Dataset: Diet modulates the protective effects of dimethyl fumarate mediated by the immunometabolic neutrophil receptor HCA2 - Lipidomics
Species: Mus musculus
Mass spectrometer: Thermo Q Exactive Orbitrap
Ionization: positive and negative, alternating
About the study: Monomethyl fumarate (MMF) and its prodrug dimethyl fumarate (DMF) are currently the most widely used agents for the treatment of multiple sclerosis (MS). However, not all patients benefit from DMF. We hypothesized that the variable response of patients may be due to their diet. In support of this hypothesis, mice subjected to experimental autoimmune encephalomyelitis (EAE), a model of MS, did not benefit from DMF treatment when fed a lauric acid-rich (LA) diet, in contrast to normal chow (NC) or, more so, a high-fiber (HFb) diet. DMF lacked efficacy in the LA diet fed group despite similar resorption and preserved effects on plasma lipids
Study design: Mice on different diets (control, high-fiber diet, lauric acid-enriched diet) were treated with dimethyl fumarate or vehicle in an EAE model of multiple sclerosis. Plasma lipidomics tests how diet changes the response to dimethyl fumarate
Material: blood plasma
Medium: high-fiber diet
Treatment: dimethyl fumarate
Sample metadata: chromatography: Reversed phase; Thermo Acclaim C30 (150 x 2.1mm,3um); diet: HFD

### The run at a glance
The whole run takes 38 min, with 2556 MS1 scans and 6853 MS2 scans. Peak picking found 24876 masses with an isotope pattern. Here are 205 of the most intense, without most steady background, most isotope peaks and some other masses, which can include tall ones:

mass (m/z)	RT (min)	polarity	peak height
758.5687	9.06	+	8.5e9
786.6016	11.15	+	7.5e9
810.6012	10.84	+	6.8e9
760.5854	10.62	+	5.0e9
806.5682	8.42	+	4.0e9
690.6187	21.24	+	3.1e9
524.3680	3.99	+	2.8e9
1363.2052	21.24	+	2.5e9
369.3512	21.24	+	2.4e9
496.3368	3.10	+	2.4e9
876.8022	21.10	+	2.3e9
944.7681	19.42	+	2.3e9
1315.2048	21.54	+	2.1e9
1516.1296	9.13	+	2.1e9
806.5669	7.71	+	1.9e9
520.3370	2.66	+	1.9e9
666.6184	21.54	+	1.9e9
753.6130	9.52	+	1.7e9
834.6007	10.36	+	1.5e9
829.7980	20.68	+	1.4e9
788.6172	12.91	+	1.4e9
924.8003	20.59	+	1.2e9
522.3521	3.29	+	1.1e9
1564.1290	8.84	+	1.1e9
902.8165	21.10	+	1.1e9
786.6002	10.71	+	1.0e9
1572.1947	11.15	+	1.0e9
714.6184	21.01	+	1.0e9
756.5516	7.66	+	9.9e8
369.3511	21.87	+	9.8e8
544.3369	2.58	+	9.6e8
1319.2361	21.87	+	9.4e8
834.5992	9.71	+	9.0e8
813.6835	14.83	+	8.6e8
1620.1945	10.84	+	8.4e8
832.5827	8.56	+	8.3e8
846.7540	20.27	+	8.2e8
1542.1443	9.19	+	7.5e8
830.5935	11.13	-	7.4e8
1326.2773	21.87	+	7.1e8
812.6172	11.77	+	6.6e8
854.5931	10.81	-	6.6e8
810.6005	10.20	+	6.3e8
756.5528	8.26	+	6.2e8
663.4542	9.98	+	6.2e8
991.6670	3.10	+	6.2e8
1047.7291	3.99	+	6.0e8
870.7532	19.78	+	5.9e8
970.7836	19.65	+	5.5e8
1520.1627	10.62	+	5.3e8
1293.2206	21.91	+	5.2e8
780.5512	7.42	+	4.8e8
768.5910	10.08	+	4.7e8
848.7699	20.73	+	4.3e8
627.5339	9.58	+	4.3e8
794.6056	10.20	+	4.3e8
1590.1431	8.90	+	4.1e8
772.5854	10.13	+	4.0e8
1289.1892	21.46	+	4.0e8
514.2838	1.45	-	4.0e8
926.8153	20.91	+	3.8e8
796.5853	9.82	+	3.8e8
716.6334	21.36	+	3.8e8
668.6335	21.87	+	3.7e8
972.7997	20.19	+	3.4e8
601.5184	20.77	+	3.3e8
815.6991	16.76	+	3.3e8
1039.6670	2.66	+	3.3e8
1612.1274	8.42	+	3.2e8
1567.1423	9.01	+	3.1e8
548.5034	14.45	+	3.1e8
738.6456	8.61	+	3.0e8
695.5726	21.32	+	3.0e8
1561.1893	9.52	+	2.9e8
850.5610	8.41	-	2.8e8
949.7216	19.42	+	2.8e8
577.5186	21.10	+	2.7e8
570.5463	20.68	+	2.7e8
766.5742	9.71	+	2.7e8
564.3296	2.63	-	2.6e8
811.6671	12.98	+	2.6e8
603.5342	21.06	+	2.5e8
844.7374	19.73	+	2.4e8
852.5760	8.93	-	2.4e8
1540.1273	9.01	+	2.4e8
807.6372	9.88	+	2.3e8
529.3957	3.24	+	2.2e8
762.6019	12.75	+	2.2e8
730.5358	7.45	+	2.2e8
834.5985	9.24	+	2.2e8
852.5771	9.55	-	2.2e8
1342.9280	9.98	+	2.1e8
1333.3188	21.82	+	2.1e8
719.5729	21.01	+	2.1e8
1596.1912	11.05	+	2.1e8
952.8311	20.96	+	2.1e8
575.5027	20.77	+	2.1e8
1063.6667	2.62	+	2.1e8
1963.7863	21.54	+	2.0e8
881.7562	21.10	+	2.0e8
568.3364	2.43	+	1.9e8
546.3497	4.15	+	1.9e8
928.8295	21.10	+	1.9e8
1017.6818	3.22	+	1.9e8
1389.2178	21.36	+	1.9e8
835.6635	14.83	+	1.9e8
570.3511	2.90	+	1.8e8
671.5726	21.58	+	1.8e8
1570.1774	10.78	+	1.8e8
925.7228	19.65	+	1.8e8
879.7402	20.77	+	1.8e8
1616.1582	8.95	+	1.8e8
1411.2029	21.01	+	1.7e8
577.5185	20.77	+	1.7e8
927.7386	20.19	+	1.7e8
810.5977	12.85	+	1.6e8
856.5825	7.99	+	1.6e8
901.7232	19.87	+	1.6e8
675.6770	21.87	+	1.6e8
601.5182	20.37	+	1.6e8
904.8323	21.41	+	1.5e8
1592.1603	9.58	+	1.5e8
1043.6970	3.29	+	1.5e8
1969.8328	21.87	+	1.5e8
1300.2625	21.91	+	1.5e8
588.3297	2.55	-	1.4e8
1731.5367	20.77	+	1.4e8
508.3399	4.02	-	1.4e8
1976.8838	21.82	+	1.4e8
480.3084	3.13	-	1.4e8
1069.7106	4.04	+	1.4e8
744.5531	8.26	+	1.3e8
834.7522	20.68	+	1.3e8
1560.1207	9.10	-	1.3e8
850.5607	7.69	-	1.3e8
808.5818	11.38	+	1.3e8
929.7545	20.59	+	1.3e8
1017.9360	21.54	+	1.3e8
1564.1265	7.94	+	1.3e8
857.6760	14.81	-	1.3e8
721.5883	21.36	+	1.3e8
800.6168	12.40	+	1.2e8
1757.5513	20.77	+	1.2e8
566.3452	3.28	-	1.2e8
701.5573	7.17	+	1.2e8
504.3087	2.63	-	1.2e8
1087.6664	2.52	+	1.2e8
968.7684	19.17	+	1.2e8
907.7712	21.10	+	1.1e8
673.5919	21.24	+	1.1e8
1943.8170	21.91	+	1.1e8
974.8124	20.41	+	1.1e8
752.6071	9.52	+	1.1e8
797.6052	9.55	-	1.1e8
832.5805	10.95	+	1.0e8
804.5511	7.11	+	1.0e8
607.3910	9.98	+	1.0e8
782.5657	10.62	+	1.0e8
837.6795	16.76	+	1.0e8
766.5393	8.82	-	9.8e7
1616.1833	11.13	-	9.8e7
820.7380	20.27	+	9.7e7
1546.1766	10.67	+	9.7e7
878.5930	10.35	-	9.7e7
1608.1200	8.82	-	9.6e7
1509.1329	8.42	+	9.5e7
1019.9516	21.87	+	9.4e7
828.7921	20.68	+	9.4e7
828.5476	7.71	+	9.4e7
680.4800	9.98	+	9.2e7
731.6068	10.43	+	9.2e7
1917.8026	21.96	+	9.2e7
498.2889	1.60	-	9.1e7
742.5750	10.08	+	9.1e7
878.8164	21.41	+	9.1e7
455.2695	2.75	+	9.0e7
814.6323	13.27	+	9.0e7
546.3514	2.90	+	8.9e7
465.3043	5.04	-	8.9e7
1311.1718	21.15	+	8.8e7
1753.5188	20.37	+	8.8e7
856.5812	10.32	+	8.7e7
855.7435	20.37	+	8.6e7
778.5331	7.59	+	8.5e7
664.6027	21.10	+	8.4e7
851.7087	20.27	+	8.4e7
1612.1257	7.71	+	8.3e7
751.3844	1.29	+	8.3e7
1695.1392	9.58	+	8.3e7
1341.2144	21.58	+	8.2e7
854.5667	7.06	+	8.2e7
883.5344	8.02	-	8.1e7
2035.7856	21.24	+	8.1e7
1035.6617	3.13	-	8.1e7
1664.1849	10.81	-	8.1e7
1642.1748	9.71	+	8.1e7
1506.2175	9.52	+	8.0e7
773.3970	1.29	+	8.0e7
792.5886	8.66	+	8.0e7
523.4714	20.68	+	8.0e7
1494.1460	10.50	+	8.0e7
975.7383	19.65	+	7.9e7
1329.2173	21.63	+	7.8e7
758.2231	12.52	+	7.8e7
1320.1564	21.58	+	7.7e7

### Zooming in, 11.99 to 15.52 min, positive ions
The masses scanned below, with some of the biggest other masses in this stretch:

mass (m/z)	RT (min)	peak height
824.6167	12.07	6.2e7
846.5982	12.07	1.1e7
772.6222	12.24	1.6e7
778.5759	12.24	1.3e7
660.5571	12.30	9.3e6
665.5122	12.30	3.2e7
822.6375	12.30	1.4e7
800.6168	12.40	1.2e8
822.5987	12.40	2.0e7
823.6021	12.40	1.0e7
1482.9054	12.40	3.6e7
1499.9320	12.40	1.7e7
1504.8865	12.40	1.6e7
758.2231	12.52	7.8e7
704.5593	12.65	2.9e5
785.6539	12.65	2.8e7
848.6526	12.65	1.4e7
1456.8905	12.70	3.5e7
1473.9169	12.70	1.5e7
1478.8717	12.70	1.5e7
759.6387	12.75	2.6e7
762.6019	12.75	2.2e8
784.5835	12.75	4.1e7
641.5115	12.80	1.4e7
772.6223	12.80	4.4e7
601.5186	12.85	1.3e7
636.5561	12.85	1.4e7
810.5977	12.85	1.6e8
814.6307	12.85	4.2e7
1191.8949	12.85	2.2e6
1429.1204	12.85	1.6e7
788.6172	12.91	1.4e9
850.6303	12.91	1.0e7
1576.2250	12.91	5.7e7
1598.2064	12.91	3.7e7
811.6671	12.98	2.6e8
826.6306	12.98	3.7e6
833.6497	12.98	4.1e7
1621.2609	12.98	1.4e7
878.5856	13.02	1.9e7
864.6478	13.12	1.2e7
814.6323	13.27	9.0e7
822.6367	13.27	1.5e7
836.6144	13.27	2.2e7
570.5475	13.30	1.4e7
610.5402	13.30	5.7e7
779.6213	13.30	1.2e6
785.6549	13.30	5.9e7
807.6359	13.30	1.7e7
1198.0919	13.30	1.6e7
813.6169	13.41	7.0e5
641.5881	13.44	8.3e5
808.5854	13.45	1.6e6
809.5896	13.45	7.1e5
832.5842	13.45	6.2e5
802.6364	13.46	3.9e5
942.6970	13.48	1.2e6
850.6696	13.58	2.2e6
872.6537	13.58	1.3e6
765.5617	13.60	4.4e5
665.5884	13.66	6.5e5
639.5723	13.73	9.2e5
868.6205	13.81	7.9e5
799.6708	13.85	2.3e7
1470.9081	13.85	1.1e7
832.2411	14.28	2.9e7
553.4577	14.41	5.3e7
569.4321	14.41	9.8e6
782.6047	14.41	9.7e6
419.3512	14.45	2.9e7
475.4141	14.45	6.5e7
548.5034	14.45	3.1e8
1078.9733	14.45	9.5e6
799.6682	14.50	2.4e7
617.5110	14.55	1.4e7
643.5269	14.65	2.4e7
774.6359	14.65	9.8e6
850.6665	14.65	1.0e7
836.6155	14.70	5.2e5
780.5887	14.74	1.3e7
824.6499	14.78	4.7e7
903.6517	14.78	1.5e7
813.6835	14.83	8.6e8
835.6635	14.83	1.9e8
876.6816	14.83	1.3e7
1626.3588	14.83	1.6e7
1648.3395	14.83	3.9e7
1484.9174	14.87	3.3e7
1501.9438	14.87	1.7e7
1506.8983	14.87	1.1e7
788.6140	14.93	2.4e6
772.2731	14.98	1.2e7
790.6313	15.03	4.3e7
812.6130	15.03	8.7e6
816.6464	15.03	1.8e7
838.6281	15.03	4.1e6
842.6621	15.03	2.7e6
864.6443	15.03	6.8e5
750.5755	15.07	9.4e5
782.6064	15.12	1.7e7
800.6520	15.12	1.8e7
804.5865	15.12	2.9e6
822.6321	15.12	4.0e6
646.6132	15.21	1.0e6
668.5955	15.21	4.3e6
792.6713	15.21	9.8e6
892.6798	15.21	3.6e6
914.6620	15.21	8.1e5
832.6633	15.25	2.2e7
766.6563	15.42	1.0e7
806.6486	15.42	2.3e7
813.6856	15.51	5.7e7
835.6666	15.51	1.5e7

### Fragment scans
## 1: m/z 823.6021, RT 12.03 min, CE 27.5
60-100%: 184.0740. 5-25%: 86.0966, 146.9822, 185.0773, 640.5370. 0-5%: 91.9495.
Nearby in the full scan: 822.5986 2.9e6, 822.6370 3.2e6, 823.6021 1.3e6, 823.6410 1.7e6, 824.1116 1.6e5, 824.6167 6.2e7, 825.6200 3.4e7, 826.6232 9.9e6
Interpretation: Ion formula probably C46H84N2O8P+. This ion alone may not settle the call. The spectrum may be mixed.
Assigned peaks: 86.0966 = C5H12N+; 184.0740 = C5H15NO4P+

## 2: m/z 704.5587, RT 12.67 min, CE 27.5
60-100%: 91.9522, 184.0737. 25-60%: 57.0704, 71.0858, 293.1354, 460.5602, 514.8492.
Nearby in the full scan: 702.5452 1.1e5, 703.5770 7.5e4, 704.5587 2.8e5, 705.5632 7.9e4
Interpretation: Level 3: PC O-31:1 | C39H78NO7P | [M+H]+.
Assigned peaks: 57.0704 = C4H9+; 71.0858 = C5H11+; 184.0737 = C5H15NO4P+

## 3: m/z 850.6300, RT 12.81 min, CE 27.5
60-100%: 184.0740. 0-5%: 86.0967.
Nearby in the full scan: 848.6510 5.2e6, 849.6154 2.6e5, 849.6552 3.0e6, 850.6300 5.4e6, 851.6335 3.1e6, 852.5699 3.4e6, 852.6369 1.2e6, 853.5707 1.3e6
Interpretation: Ion formula C49H89NO8P+; adduct and structure open.
Assigned peaks: 86.0967 = C5H12N+; 184.0740 = C5H15NO4P+

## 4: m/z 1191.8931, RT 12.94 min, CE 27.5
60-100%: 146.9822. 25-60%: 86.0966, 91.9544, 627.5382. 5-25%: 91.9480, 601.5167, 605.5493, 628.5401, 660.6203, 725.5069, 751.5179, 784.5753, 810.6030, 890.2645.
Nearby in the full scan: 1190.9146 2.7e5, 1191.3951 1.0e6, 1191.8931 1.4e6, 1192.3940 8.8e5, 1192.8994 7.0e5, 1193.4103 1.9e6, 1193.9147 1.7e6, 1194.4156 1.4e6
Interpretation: Low-mass fragments fit 86.0966 C5H12N+.

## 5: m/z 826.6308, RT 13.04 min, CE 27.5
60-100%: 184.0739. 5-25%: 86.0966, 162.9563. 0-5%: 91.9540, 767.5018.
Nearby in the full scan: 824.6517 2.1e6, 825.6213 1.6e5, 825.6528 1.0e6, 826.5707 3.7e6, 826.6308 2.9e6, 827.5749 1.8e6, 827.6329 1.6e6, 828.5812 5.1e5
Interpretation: Likely formula C47H88NO8P ([M+H]+, ion C47H89NO8P+).
Assigned peaks: 86.0966 = C5H12N+; 184.0739 = C5H15NO4P+

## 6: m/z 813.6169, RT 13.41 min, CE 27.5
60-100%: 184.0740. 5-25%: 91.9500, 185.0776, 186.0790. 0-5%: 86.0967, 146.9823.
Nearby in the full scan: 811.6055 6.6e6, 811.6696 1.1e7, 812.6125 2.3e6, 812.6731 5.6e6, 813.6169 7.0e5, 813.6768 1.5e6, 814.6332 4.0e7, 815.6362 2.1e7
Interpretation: Likely the lipid PC 38:3 (C46H86NO8P, [M+H]+). What was isolated is the M+1 isotope of that ion. The spectrum may be mixed.

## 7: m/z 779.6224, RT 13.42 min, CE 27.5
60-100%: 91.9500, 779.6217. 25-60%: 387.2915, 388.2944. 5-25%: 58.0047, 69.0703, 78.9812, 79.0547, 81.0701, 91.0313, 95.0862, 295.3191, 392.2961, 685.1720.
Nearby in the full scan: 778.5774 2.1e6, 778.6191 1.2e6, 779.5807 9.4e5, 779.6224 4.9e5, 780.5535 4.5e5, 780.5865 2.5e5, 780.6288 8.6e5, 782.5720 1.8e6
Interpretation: Low-mass fragments fit 95.0862 C7H11+, 81.0701 C6H9+, 79.0547 C6H7+, 69.0703 C5H9+. The spectrum may be mixed.

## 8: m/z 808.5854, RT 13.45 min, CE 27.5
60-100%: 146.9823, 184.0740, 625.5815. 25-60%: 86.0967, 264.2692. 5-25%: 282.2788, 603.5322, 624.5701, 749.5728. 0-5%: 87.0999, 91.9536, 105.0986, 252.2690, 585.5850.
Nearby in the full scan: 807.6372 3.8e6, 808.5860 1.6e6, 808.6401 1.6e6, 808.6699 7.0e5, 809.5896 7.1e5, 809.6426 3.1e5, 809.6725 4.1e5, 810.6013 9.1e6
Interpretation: Likely formula C46H82NO8P ([M+H]+, ion C46H83NO8P+). This scan alone may not settle the call. The spectrum may be mixed.
Assigned peaks: 86.0967 = C5H12N+; 184.0740 = C5H15NO4P+; 264.2692 = C18H34N+; 282.2788 = C18H36NO+; 585.5850 = C37H77O4+

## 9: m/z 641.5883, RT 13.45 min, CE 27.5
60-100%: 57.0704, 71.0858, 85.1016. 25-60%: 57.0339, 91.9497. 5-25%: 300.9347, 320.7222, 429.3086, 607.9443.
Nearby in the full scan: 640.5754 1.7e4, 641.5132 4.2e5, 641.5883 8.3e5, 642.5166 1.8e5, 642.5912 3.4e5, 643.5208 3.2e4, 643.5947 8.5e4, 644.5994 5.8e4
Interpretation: Tentative formulas, best first: C43H77O3+, score 0.52. Top candidate: [M+H]+ of C43H76O3. Under C43H77O3+: fragments: 85.1016 C6H13+, 71.0858 C5H11+, 57.0704 C4H9+, 57.0339 C3H5O+.

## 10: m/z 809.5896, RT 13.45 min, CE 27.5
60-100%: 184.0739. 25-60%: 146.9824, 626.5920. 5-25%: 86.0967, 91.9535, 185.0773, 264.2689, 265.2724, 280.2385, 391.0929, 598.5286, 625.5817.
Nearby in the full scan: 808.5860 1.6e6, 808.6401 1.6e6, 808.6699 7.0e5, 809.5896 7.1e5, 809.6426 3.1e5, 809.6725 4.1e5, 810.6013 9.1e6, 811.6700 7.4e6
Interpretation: A weak lead: PC 38:5, C46H82NO8P, [M+H]+. What was isolated is the M+1 isotope of that ion. The spectrum may be mixed.

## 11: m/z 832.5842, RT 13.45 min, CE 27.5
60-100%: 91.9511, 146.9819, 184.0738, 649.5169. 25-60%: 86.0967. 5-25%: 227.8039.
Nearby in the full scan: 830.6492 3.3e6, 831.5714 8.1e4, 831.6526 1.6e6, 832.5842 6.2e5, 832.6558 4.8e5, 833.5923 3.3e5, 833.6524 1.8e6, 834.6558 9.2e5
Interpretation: Likely formula C46H84NO8P ([M+Na]+, ion C46H84NNaO8P+). This scan alone may not settle the call.
Assigned peaks: 86.0967 = C5H12N+; 146.9819 = C2H5NaO4P+

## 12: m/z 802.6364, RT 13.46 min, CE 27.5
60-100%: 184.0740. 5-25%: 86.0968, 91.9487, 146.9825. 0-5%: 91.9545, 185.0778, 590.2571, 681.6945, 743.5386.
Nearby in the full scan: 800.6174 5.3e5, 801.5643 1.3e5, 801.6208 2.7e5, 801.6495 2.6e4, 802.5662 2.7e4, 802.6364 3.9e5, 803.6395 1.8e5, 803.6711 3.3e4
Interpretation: Likely formula C45H88NO8P ([M+H]+, ion C45H89NO8P+). This scan alone may not settle the call.
Assigned peaks: 86.0968 = C5H12N+; 184.0740 = C5H15NO4P+

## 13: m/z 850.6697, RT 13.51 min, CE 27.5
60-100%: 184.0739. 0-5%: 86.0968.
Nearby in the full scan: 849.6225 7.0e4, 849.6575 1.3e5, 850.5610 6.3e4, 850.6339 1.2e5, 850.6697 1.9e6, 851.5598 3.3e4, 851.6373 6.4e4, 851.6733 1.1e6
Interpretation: Lipid: PC O-42:5 (C50H92NO7P, [M+H]+).
Assigned peaks: 184.0739 = C5H15NO4P+

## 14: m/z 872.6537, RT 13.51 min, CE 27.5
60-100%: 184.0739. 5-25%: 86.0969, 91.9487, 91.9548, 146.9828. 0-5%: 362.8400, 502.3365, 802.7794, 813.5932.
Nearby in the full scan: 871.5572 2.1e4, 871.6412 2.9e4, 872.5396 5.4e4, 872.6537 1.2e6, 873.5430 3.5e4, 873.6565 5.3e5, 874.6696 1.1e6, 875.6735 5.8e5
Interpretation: Appears at about the same time as scan 13, and the two masses fit one molecule, C50H92NO7P, as [M+H]+ there and [M+Na]+ here. Without that clue: Likely the lipid PC O-44:8 (C52H90NO7P, [M+H]+). This scan alone may not settle the call.
Assigned peaks: 86.0969 = C5H12N+; 184.0739 = C5H15NO4P+

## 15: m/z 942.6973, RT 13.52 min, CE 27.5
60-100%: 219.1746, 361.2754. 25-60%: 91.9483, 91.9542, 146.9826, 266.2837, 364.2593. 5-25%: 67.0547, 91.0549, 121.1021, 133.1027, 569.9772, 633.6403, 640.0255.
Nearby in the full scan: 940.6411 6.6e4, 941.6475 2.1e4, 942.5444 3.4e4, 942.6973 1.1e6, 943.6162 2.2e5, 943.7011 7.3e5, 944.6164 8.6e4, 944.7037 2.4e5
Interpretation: Low-mass fragments fit 133.1027 C10H13+, 121.1021 C9H13+, 91.0549 C7H7+, 67.0547 C5H7+.

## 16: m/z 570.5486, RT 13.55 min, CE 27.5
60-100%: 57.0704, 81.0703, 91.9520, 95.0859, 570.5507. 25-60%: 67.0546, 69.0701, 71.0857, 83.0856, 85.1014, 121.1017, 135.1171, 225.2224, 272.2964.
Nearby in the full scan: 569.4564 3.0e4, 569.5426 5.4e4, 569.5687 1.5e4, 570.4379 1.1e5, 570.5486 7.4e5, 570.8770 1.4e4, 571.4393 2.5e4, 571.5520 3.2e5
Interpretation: Low-mass fragments fit 135.1171 C10H15+, 121.1017 C9H13+, 95.0859 C7H11+, 85.1014 C6H13+, 83.0856 C6H11+, 81.0703 C6H9+, 71.0857 C5H11+, 69.0701 C5H9+, 67.0546 C5H7+, 57.0704 C4H9+.

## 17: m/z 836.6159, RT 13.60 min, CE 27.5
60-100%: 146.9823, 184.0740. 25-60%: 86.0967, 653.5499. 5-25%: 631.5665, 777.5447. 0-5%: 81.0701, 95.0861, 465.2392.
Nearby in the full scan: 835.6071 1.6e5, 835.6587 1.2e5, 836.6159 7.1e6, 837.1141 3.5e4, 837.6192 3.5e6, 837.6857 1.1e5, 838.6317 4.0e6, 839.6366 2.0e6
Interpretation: Ion formula probably C46H88NNaO8P+. Likely class: Glycerophospholipids.
Assigned peaks: 86.0967 = C5H12N+; 146.9823 = C2H5NaO4P+; 777.5447 = C43H79NaO8P+

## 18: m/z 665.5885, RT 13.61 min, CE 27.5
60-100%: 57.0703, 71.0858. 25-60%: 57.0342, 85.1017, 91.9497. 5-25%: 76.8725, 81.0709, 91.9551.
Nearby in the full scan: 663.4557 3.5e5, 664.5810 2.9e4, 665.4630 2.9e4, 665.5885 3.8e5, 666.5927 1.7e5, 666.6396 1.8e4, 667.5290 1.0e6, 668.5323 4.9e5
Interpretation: Tentative formulas, best first: C45H77O3+, score 0.59. Top candidate: [M+H]+ of C45H76O3. Under C45H77O3+: fragments: 85.1017 C6H13+, 81.0709 C6H9+, 71.0858 C5H11+, 57.0703 C4H9+, 57.0342 C3H5O+.

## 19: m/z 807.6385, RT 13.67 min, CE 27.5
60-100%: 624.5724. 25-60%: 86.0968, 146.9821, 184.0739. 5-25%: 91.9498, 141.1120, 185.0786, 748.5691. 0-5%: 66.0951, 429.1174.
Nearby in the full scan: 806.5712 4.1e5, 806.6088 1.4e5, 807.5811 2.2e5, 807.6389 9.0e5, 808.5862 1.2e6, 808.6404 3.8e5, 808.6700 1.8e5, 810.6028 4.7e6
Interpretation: A weak lead: SM 40:2;O2, C45H89N2O6P, [M+Na]+.
Assigned peaks: 86.0968 = C5H12N+; 146.9821 = C2H5NaO4P+; 748.5691 = C42H80NNaO6P+

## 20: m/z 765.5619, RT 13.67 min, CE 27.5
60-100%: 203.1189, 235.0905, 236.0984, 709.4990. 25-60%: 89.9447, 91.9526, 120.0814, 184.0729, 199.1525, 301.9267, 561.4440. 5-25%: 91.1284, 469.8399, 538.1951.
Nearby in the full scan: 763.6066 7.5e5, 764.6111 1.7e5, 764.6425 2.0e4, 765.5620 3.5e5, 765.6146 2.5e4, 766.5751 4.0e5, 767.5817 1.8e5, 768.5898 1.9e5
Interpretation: Precursor loses C4H8 to 709.4990. Low-mass fragments fit 120.0814 C8H10N+.

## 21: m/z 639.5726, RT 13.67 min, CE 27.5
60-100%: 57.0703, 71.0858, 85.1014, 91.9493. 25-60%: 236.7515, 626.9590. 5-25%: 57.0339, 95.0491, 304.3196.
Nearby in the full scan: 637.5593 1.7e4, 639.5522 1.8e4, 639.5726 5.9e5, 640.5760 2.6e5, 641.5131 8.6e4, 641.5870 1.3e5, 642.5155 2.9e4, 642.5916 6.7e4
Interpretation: Low-mass fragments fit 85.1014 C6H13+, 71.0858 C5H11+, 57.0703 C4H9+, 57.0339 C3H5O+.

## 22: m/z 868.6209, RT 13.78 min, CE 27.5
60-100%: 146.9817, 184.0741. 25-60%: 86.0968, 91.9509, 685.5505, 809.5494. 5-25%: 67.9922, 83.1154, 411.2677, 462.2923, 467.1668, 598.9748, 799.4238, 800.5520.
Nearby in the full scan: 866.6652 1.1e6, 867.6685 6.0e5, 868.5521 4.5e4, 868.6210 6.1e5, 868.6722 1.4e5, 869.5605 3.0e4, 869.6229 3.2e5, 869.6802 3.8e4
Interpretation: Ion formula C50H88NNaO7P+; adduct and structure open. This ion alone may not settle the call.
Assigned peaks: 86.0968 = C5H12N+; 146.9817 = C2H5NaO4P+; 809.5494 = C47H79NaO7P+

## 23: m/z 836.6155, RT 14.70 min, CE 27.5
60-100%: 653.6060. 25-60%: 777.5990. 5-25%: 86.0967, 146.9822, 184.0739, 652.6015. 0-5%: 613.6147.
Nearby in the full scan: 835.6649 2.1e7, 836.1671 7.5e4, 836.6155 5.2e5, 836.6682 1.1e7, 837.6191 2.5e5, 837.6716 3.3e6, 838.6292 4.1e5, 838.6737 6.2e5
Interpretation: [M+H]+ of PC 40:5, C48H86NO8P.
Assigned peaks: 86.0967 = C5H12N+; 184.0739 = C5H15NO4P+

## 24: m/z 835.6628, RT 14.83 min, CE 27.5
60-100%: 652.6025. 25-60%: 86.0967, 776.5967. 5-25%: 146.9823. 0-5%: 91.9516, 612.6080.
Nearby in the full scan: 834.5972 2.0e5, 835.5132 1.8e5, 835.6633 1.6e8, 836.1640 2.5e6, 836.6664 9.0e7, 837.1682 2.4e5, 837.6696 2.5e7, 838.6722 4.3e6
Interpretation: [M+Na]+ of SM 42:2;O2, C47H93N2O6P.
Assigned peaks: 86.0967 = C5H12N+; 146.9823 = C2H5NaO4P+; 776.5967 = C44H84NNaO6P+

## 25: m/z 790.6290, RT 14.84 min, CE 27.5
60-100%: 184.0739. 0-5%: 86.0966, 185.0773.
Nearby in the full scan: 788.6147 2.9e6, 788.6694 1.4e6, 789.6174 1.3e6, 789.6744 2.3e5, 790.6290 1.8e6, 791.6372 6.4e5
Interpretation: PC 36:0, C44H88NO8P, [M+H]+; phosphatidylcholine by its class-specific fragments.
Assigned peaks: 184.0739 = C5H15NO4P+

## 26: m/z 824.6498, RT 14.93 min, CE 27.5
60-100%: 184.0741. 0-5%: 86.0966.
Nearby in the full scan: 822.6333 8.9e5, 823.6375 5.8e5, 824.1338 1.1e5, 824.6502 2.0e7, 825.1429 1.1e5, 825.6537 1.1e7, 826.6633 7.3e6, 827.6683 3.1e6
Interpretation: [M+H]+ of PC O-40:4, C48H90NO7P.
Assigned peaks: 184.0741 = C5H15NO4P+

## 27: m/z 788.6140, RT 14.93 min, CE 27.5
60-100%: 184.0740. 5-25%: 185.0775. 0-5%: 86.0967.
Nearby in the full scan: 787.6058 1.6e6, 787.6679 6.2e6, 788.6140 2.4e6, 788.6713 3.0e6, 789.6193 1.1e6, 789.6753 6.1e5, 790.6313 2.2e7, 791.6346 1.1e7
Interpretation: Likely formula C44H86NO8P ([M+H]+, ion C44H87NO8P+). This scan alone may not settle the call. The spectrum may be mixed.
Assigned peaks: 184.0740 = C5H15NO4P+

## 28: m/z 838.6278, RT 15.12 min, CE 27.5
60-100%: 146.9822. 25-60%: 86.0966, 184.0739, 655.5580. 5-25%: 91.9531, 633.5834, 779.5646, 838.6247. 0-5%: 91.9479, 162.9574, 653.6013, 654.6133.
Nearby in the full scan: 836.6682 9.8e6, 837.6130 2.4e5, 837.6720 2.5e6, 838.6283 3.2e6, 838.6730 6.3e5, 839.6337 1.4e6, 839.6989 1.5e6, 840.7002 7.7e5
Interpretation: Ion formula C46H90NNaO8P+; adduct and structure open. This ion alone may not settle the call.
Assigned peaks: 86.0966 = C5H12N+; 146.9822 = C2H5NaO4P+; 779.5646 = C43H81NaO8P+; 838.6247 = precursor

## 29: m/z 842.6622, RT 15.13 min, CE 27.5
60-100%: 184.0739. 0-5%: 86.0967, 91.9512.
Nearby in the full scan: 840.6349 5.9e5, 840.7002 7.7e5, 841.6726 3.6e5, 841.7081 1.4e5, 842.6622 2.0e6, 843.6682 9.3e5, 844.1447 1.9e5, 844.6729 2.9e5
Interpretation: Fragments are those of a phosphatidylcholine. Mass fits PC 40:2, C48H92NO8P, as [M+H]+.
Assigned peaks: 86.0967 = C5H12N+; 184.0739 = C5H15NO4P+

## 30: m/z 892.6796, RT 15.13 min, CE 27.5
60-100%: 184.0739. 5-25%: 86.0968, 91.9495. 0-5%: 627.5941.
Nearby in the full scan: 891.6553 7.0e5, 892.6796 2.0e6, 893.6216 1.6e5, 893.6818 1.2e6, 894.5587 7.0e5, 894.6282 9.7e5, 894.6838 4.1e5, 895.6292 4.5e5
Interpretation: Fragments are those of a phosphatidylcholine. Mass fits PC 44:5, C52H94NO8P, as [M+H]+.
Assigned peaks: 86.0968 = C5H12N+; 184.0739 = C5H15NO4P+; 627.5941 = C39H79O5+

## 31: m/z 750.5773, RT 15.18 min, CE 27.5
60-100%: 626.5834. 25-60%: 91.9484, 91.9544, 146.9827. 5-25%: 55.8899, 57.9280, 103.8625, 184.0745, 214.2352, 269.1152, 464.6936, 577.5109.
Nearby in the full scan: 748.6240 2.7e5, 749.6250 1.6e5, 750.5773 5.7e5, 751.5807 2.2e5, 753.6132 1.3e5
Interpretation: Tentative formulas, best first: C42H82NNaO6P+, score 0.11.

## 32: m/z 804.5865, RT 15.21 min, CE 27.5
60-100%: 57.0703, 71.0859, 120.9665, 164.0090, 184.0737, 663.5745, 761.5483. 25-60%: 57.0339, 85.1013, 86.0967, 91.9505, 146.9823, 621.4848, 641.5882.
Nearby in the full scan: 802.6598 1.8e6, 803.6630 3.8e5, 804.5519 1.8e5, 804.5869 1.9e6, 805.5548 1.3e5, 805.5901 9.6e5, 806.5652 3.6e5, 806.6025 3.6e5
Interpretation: Ion formula probably C45H84NNaO7P+.
Assigned peaks: 57.0339 = C3H5O+; 57.0703 = C4H9+; 71.0859 = C5H11+; 85.1013 = C6H13+; 86.0967 = C5H12N+; 146.9823 = C2H5NaO4P+; 164.0090 = C2H8NNaO4P+; 761.5483 = C43H79NaO7P+

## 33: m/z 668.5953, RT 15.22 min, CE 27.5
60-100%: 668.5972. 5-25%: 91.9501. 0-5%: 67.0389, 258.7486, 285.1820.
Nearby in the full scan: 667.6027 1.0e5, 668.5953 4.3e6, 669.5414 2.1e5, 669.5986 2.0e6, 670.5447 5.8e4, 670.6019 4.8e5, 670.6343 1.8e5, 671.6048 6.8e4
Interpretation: Reads as inorganic or metal-containing ion.

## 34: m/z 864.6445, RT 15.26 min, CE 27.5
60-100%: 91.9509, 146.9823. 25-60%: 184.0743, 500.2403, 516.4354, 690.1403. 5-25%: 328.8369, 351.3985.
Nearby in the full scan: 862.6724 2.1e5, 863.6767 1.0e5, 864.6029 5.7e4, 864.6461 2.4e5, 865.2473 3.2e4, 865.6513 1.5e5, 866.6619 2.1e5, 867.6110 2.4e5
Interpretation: Comes out with scan 29, and the two masses fit one molecule, C48H92NO8P, as [M+H]+ there and [M+Na]+ here. From this scan alone: Ion formula probably C50H91NO8P+. Some main peaks are unassigned, so the spectrum may be mixed.

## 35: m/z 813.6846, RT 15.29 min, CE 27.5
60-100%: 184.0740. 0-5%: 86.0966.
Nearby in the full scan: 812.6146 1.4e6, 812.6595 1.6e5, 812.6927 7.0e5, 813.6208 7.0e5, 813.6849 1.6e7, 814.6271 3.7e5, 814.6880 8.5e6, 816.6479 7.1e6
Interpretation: This mass peaks at the same time as that of scan 24, and together they fit one molecule, C47H93N2O6P, as [M+Na]+ there and [M+H]+ here. So this ion is probably C47H94N2O6P+.
Assigned peaks: 184.0740 = C5H15NO4P+

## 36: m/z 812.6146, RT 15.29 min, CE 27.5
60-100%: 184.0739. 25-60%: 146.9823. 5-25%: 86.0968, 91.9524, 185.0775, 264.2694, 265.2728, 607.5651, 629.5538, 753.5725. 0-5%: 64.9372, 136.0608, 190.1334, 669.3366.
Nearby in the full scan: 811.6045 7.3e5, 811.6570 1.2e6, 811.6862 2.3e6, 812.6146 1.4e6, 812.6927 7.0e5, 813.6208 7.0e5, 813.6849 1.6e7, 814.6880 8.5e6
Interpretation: This mass peaks at the same time as that of scan 25, and the two masses fit one molecule, C44H88NO8P, as [M+H]+ there and [M+Na]+ here. From this scan alone: [M+H]+ of PC 38:3, C46H86NO8P. This scan alone may not settle the call.
Assigned peaks: 86.0968 = C5H12N+; 184.0739 = C5H15NO4P+; 264.2694 = C18H34N+; 607.5651 = C39H75O4+; 629.5538 = C41H73O4+

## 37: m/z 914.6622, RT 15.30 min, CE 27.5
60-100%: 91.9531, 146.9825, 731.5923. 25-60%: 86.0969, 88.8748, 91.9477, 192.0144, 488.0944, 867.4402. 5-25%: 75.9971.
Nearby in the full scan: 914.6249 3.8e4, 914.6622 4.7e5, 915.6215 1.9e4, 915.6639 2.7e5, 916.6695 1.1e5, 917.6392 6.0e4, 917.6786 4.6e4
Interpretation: Appears at about the same time as scan 30, and the two masses fit one molecule, C52H94NO8P, as [M+H]+ there and [M+Na]+ here. That would make the ion C52H94NNaO8P+.

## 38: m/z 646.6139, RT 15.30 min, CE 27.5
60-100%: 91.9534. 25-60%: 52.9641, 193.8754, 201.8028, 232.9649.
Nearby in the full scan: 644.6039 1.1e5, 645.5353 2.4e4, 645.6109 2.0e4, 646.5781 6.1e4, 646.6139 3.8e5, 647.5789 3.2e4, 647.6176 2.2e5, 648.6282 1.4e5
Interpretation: Reads as inorganic or metal-containing ion.

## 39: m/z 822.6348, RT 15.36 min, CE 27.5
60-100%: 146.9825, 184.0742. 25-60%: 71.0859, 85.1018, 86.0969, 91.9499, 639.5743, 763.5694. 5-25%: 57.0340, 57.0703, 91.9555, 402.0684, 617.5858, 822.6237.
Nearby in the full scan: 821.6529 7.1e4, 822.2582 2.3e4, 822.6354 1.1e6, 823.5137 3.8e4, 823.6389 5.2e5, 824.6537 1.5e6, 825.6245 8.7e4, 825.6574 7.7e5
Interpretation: Ion formula probably C46H90NNaO7P+. Likely class: Glycerophospholipids.
Assigned peaks: 57.0340 = C3H5O+; 57.0703 = C4H9+; 71.0859 = C5H11+; 85.1018 = C6H13+; 86.0969 = C5H12N+; 146.9825 = C2H5NaO4P+; 763.5694 = C43H81NaO7P+

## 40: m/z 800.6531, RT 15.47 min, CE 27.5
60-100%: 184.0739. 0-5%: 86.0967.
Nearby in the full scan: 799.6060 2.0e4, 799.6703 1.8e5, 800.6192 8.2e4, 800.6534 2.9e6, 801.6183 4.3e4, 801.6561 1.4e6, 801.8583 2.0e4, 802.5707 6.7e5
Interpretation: [M+H]+ of PC O-38:2, C46H90NO7P (rule-based lipid annotation).
Assigned peaks: 184.0739 = C5H15NO4P+

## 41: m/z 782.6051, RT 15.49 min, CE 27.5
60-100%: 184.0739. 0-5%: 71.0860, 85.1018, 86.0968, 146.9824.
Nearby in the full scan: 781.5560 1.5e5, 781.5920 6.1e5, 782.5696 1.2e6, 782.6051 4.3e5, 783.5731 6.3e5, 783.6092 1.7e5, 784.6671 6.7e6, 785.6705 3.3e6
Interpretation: Ion formula probably C45H85NO7P+. The spectrum may be mixed.
Assigned peaks: 71.0860 = C5H11+; 85.1018 = C6H13+; 184.0739 = C5H15NO4P+

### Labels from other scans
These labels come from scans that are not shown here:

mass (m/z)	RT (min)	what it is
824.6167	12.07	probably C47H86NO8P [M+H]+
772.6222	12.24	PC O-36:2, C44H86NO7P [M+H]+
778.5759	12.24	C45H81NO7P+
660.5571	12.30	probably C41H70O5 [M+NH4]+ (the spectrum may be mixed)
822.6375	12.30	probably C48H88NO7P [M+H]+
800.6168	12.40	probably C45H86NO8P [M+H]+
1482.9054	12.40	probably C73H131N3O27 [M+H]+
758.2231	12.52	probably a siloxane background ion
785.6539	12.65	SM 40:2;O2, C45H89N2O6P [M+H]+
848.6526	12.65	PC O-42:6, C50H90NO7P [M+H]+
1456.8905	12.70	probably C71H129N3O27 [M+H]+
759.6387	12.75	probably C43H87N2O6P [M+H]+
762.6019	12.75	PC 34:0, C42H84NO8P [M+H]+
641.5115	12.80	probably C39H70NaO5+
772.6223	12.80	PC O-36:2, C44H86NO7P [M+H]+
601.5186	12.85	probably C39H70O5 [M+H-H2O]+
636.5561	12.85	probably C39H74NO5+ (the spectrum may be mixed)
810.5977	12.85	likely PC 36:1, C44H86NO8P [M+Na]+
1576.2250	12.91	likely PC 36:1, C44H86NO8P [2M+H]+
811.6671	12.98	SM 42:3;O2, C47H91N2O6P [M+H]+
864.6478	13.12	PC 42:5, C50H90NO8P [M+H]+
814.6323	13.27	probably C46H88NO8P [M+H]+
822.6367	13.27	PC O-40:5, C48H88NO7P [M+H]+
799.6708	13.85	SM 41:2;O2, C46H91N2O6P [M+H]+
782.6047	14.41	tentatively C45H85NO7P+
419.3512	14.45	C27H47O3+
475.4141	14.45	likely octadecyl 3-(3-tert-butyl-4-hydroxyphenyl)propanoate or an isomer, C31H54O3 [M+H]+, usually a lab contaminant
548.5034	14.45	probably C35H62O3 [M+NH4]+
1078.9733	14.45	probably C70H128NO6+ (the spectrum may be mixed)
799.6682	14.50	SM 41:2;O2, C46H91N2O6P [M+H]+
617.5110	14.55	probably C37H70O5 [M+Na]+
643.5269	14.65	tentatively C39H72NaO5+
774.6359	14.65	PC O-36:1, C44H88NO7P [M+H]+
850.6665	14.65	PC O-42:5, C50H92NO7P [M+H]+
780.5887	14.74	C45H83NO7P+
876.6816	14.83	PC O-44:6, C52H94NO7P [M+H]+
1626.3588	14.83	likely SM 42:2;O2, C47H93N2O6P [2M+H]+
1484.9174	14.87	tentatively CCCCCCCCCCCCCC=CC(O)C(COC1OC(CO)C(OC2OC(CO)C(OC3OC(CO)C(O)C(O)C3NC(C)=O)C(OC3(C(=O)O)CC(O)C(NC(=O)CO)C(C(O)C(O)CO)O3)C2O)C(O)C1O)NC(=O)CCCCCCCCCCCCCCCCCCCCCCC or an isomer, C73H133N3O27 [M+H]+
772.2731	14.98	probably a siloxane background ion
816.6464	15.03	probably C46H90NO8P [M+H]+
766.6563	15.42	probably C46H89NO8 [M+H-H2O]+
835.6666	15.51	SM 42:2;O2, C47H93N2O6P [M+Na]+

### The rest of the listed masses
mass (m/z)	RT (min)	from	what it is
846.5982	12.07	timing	probably [M+Na]+ of the molecule that gives 824.6167 (C47H86NO8P)
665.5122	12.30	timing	probably [M+Na]+ of the molecule that gives 660.5571 (C41H70O5)
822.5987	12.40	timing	probably [M+Na]+ of the molecule that gives 800.6168 (C45H86NO8P)
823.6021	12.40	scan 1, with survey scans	probably an isotope peak of 822.5987, and not the ion that its scan alone suggests
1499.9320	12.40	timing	probably [M+NH4]+ of the molecule that gives 1482.9054 (C73H131N3O27)
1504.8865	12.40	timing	probably [M+Na]+ of the molecule that gives 1482.9054 (C73H131N3O27)
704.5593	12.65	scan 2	PC O-31:1, C39H78NO7P [M+H]+
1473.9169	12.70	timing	probably [M+NH4]+ of the molecule that gives 1456.8905 (C71H129N3O27)
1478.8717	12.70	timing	probably [M+Na]+ of the molecule that gives 1456.8905 (C71H129N3O27)
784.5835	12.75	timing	probably [M+Na]+ of the molecule that gives 762.6019 (PC 34:0)
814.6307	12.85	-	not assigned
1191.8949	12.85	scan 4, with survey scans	probably an isotope peak of 1191.3920
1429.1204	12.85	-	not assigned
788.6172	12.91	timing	probably [M+H]+ of the molecule that gives 810.5977 (likely PC 36:1)
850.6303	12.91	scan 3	C49H89NO8P+
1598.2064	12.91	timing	probably [2M+Na]+ of the molecule that gives 810.5977 (likely PC 36:1)
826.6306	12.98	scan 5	probably C47H88NO8P [M+H]+
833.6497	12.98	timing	probably [M+Na]+ of the molecule that gives 811.6671 (SM 42:3;O2)
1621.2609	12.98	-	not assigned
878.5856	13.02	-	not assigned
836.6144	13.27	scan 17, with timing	probably [M+Na]+ of the molecule that gives 814.6323 (C46H88NO8P)
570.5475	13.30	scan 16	not assigned
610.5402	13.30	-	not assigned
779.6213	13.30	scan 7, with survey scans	probably an isotope peak of 778.6182
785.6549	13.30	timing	probably [M+H]+ of the molecule that gives 807.6359 (tentatively SM 40:2;O2)
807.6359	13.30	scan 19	tentatively SM 40:2;O2, C45H89N2O6P [M+Na]+
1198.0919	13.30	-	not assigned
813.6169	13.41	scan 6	perhaps an isotope peak of C46H87NO8P+
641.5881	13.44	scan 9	not assigned
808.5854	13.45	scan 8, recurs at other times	probably C46H82NO8P [M+H]+ (the spectrum may be mixed) (perhaps background, or a peak's tail)
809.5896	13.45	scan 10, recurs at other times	perhaps an isotope peak of C46H83NO8P+ (perhaps background, or a peak's tail)
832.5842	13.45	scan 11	probably C46H84NO8P [M+Na]+
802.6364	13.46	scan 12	probably C45H88NO8P [M+H]+
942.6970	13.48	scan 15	not assigned
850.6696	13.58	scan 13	PC O-42:5, C50H92NO7P [M+H]+
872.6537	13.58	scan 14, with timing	likely PC O-44:8, C52H90NO7P [M+H]+, though it may just be [M+Na]+ of the molecule that gives 850.6696 (PC O-42:5)
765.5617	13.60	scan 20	not assigned
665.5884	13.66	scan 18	not assigned
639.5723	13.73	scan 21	not assigned
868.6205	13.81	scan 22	probably C50H88NNaO7P+
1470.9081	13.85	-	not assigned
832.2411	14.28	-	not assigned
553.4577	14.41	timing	probably [M+Na]+ of the molecule that gives 548.5034 (C35H62O3)
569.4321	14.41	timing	probably [M+K]+ of the molecule that gives 548.5034 (C35H62O3)
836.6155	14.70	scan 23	PC 40:5, C48H86NO8P [M+H]+
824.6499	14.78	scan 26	PC O-40:4, C48H90NO7P [M+H]+
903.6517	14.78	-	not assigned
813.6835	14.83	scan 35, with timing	probably [M+H]+ of the molecule that gives 835.6635 (SM 42:2;O2)
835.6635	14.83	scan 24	SM 42:2;O2, C47H93N2O6P [M+Na]+
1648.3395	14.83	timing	probably [2M+Na]+ of the molecule that gives 835.6635 (SM 42:2;O2)
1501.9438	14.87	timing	probably [M+NH4]+ of the molecule that gives 1484.9174 (C73H133N3O27)
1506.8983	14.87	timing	probably [M+Na]+ of the molecule that gives 1484.9174 (C73H133N3O27)
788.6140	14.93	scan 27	probably C44H86NO8P [M+H]+ (the spectrum may be mixed)
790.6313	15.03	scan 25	PC 36:0, C44H88NO8P [M+H]+
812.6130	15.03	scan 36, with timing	likely PC 38:3, C46H86NO8P [M+H]+, though it may just be [M+Na]+ of the molecule that gives 790.6313 (PC 36:0)
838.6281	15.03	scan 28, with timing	probably [M+Na]+ of the molecule that gives 816.6464 (C46H90NO8P)
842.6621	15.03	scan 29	PC 40:2, C48H92NO8P [M+H]+
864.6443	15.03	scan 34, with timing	tentatively C50H91NO8P+ (the spectrum may be mixed), though it may just be [M+Na]+ of the molecule that gives 842.6621 (PC 40:2)
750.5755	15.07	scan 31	not assigned
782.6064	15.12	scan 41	tentatively C45H85NO7P+ (the spectrum may be mixed)
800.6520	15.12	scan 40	PC O-38:2, C46H90NO7P [M+H]+
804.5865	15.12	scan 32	tentatively C45H84NNaO7P+
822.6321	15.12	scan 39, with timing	probably [M+Na]+ of the molecule that gives 800.6520 (PC O-38:2)
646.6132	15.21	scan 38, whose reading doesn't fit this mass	not assigned
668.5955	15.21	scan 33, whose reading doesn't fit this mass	not assigned
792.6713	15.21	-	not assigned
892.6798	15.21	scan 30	PC 44:5, C52H94NO8P [M+H]+
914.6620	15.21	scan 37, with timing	probably [M+Na]+ of the molecule that gives 892.6798 (PC 44:5)
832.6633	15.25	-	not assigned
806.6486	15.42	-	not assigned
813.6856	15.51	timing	probably [M+H]+ of the molecule that gives 835.6666 (SM 42:2;O2)

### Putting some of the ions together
- At 12.07 min, 2 masses probably come from one molecule, C47H86NO8P: 824.6167 [M+H]+ and 846.5982 [M+Na]+.
- At 12.30 min, 2 masses probably come from one molecule, C41H70O5: 660.5571 [M+NH4]+ and 665.5122 [M+Na]+.
- At 12.40 min, 2 masses probably come from one molecule, C45H86NO8P: 800.6168 [M+H]+ and 822.5987 [M+Na]+.
- At 12.40 min, 3 masses probably come from one molecule, C73H131N3O27: 1482.9054 [M+H]+, 1504.8865 [M+Na]+ and 1499.9320 [M+NH4]+.
- At 12.70 min, 3 masses probably come from one molecule, C71H129N3O27: 1456.8905 [M+H]+, 1478.8717 [M+Na]+ and 1473.9169 [M+NH4]+.
- At 12.75 min, 2 masses probably come from one molecule, PC 34:0 (C42H84NO8P): 762.6019 [M+H]+ and 784.5835 [M+Na]+.
- At 12.85 min, 3 masses probably come from one molecule, likely PC 36:1 (C44H86NO8P): 810.5977 [M+Na]+, 788.6172 [M+H]+ and 1598.2064 [2M+Na]+.
- At 12.98 min, 2 masses probably come from one molecule, SM 42:3;O2 (C47H91N2O6P): 811.6671 [M+H]+ and 833.6497 [M+Na]+.
- At 13.27 min, 2 masses probably come from one molecule, C46H88NO8P: 814.6323 [M+H]+ and 836.6144 [M+Na]+.
- At 13.30 min, 2 masses probably come from one molecule, tentatively SM 40:2;O2 (C45H89N2O6P): 807.6359 [M+Na]+ and 785.6549 [M+H]+.
- At 14.45 min, 3 masses probably come from one molecule, C35H62O3: 548.5034 [M+NH4]+, 553.4577 [M+Na]+ and 569.4321 [M+K]+.
- At 14.83 min, 3 masses probably come from one molecule, SM 42:2;O2 (C47H93N2O6P): 835.6635 [M+Na]+, 813.6835 [M+H]+ and 1648.3395 [2M+Na]+.
- At 14.87 min, 3 masses probably come from one molecule, tentatively CCCCCCCCCCCCCC=CC(O)C(COC1OC(CO)C(OC2OC(CO)C(OC3OC(CO)C(O)C(O)C3NC(C)=O)C(OC3(C(=O)O)CC(O)C(NC(=O)CO)C(C(O)C(O)CO)O3)C2O)C(O)C1O)NC(=O)CCCCCCCCCCCCCCCCCCCCCCC or an isomer (C73H133N3O27): 1484.9174 [M+H]+, 1506.8983 [M+Na]+ and 1501.9438 [M+NH4]+.
- At 15.03 min, 2 masses probably come from one molecule, C46H90NO8P: 816.6464 [M+H]+ and 838.6281 [M+Na]+.
- At 15.12 min, 2 masses probably come from one molecule, PC O-38:2 (C46H90NO7P): 800.6520 [M+H]+ and 822.6321 [M+Na]+.
- At 15.21 min, 2 masses probably come from one molecule, PC 44:5 (C52H94NO8P): 892.6798 [M+H]+ and 914.6620 [M+Na]+.
- At 15.51 min, 2 masses probably come from one molecule, SM 42:2;O2 (C47H93N2O6P): 835.6666 [M+Na]+ and 813.6856 [M+H]+.